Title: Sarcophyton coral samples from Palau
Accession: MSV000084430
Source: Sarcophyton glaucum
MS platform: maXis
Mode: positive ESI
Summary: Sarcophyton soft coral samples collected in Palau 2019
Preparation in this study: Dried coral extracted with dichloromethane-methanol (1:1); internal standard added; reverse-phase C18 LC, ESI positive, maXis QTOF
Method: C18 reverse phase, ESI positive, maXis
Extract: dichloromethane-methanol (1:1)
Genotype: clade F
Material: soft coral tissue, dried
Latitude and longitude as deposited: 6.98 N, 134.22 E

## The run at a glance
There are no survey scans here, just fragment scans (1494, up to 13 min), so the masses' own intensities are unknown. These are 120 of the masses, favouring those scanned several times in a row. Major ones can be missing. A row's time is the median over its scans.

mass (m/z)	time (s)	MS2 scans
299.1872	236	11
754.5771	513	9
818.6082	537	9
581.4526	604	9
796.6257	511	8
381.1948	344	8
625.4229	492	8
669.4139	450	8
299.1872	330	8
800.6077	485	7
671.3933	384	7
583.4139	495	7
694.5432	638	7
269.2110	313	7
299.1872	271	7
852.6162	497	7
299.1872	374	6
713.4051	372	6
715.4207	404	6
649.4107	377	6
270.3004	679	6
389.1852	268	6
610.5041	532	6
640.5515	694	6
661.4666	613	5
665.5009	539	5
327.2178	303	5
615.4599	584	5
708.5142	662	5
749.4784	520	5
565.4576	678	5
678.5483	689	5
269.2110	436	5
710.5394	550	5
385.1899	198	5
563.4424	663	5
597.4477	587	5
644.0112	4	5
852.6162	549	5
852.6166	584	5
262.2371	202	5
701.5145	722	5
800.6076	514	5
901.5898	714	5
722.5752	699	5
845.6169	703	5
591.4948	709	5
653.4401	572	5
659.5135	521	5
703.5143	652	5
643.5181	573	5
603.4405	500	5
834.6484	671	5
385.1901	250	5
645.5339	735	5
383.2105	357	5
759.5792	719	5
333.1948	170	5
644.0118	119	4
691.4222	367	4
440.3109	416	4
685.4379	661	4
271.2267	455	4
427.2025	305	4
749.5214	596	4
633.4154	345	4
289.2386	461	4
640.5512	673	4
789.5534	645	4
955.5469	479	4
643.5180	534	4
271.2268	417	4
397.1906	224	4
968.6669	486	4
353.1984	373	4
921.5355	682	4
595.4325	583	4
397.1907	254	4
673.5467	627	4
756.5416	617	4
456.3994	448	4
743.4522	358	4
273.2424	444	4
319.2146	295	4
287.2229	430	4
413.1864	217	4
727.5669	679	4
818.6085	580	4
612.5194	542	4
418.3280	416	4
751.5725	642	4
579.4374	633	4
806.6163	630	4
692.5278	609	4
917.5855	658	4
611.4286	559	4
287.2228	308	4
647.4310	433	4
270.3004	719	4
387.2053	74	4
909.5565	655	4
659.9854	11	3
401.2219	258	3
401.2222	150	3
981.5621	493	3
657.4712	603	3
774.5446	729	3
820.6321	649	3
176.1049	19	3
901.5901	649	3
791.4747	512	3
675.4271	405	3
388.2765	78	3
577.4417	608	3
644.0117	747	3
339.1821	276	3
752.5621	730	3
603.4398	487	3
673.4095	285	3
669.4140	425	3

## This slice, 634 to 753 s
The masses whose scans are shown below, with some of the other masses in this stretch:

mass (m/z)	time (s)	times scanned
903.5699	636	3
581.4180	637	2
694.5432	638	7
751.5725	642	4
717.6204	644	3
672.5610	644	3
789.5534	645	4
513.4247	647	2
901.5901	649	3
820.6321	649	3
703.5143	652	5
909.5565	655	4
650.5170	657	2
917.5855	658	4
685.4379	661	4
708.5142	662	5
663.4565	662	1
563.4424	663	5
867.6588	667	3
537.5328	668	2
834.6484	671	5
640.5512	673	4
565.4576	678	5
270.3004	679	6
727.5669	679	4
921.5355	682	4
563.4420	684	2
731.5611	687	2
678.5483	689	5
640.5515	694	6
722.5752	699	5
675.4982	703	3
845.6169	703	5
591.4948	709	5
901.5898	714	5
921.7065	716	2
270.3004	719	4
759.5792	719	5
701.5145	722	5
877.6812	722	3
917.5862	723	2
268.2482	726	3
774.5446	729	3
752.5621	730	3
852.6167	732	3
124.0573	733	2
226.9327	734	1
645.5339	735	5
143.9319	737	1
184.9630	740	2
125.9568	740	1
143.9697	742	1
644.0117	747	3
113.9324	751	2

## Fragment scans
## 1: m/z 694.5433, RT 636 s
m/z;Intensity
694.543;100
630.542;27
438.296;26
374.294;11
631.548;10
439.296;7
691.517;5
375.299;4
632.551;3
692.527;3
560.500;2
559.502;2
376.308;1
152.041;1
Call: Reads as inorganic or metal-containing ion. This scan alone may not settle the call. Estimated probability 0.78.

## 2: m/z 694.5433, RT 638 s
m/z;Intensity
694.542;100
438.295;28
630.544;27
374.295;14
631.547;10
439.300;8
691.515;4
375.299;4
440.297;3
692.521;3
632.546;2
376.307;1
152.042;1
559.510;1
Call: Reads as inorganic or metal-containing ion. This scan alone may not settle the call. Estimated probability 0.78.

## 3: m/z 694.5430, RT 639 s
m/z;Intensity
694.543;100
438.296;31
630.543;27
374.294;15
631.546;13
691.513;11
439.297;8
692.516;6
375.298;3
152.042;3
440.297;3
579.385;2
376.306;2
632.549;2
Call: Reads as inorganic or metal-containing ion. This scan alone may not settle the call. Estimated probability 0.78.

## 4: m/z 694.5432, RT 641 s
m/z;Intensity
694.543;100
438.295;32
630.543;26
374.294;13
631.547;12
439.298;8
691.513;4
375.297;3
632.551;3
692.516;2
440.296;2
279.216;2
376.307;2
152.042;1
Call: Reads as inorganic or metal-containing ion. This scan alone may not settle the call. Estimated probability 0.75.

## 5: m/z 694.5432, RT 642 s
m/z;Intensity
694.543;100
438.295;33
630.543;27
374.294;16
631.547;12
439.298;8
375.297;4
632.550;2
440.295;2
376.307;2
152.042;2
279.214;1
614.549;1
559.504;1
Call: Reads as inorganic or metal-containing ion. This scan alone may not settle the call. Estimated probability 0.76.

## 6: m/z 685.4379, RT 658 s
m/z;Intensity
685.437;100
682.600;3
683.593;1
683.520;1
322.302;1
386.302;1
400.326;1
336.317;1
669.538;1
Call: Ion formula probably C42H63NaO4P+. Another ion of the same compound would help confirm this.

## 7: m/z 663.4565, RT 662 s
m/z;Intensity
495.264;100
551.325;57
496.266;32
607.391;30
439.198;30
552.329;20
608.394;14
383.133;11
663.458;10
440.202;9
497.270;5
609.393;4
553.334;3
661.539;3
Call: Ion formula C42H64O4P+; adduct and structure open. This scan alone may not settle the call.

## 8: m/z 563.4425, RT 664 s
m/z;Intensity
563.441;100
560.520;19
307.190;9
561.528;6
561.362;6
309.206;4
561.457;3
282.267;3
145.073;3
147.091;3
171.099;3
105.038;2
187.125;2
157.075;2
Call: By mass alone: 147.091 C9H11N2+.

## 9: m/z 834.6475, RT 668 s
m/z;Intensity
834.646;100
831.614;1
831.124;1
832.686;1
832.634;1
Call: Ion formula probably C47H89NNaO9+. Another ion of the same compound would help confirm this.

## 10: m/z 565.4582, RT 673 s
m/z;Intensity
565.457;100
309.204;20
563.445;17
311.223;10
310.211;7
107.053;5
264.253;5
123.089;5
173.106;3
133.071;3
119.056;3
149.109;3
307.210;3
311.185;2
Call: No confident match or formula.

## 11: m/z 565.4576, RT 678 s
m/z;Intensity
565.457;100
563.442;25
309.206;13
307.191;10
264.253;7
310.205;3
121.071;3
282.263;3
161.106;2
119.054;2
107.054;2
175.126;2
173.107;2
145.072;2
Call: Tentative formulas, best first: C33H61N2O5+ 0.09. By mass alone: 173.107 C11H13N2+.

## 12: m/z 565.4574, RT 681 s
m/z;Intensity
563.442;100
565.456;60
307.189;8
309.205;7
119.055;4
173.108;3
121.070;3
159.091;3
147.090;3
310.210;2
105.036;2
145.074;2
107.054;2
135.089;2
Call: Tentative formulas, best first: C33H61N2O5+ 0.16.

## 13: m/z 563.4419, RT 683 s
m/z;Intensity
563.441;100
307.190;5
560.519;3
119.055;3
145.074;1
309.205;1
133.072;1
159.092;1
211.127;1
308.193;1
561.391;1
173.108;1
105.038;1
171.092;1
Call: By mass alone: 173.108 C11H13N2+, 171.092 C11H11N2+, 159.092 C10H11N2+.

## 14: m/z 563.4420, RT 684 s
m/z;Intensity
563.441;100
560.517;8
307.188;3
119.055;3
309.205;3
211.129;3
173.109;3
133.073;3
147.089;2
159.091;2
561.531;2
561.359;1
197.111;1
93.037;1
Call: By mass alone: 159.091 C10H11N2+.

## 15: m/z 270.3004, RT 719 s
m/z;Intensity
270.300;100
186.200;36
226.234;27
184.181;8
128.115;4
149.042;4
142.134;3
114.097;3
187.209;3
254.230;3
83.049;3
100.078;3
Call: No annotation.

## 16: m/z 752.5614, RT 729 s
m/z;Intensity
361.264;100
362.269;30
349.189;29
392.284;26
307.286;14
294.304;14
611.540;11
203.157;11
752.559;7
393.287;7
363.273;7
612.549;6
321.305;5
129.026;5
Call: Ion formula probably C43H79NO7P+. This scan alone may not settle the call.

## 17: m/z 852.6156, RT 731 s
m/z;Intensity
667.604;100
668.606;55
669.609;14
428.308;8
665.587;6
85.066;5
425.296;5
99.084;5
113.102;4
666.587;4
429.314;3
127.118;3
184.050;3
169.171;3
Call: Ion formula probably C48H87NO9P+. Estimated probability 0.52.
Annotated peaks: 85.066 C5H9O+; 667.604 C45H79O3+

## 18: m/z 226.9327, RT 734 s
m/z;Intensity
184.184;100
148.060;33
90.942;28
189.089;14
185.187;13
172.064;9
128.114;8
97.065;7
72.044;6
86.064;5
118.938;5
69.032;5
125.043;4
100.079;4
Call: Reads as inorganic or metal-containing ion. This scan alone may not settle the call. Estimated probability 0.64.

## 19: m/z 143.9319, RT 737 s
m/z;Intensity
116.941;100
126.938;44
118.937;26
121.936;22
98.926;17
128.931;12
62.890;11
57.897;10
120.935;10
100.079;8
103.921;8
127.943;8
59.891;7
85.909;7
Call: Reads as inorganic or metal-containing ion. Estimated probability 0.80.

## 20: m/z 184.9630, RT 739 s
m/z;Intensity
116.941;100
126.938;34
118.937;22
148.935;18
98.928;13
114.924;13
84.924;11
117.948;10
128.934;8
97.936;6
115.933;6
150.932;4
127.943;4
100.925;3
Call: Reads as inorganic or metal-containing ion. Estimated probability 0.80.

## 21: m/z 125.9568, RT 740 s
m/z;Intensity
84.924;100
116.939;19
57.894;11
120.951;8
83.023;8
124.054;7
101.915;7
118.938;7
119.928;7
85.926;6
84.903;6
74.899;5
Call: Reads as inorganic or metal-containing ion. Estimated probability 0.80.

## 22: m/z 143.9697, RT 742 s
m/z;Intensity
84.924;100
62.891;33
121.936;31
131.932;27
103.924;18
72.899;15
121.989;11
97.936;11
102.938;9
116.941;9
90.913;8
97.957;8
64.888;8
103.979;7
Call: Reads as inorganic or metal-containing ion. Estimated probability 0.80.

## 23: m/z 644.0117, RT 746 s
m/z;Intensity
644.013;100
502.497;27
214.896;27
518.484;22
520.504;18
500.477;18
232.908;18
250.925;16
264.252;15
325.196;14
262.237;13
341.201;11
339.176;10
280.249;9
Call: Reads as inorganic or metal-containing ion. This scan alone may not settle the call. Estimated probability 0.78.

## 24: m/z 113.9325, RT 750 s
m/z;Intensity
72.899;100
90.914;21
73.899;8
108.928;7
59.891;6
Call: Reads as inorganic or metal-containing ion. Estimated probability 0.80.

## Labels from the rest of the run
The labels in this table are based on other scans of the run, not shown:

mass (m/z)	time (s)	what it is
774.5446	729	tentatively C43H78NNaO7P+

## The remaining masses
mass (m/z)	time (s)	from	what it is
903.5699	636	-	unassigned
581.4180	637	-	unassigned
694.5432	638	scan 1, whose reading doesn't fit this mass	unassigned
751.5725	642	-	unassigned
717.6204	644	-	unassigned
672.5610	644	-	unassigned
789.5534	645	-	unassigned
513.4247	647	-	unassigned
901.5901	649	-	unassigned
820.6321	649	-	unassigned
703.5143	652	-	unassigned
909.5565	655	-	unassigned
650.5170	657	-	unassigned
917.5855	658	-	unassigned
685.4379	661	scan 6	tentatively C42H63NaO4P+
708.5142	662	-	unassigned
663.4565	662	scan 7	probably C42H64O4P+
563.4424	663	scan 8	unassigned
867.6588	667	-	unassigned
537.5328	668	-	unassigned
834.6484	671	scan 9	tentatively C47H89NNaO9+
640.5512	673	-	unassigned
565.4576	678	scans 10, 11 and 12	unassigned
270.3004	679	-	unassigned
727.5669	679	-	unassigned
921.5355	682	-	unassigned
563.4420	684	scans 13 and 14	unassigned
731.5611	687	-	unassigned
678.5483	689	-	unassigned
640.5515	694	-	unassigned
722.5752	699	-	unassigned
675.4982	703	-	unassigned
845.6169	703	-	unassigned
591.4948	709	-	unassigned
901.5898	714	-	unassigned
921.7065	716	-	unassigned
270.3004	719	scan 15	unassigned
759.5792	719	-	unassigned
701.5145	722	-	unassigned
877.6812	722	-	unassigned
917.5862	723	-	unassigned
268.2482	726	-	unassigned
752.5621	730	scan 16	tentatively C43H79NO7P+
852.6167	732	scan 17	tentatively C48H87NO9P+
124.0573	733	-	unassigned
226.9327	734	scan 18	probably an inorganic or metal-containing ion
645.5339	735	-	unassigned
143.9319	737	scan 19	probably an inorganic or metal-containing ion
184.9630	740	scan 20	probably an inorganic or metal-containing ion
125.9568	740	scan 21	probably an inorganic or metal-containing ion
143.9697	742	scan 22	probably an inorganic or metal-containing ion
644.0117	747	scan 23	probably an inorganic or metal-containing ion
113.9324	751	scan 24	probably an inorganic or metal-containing ion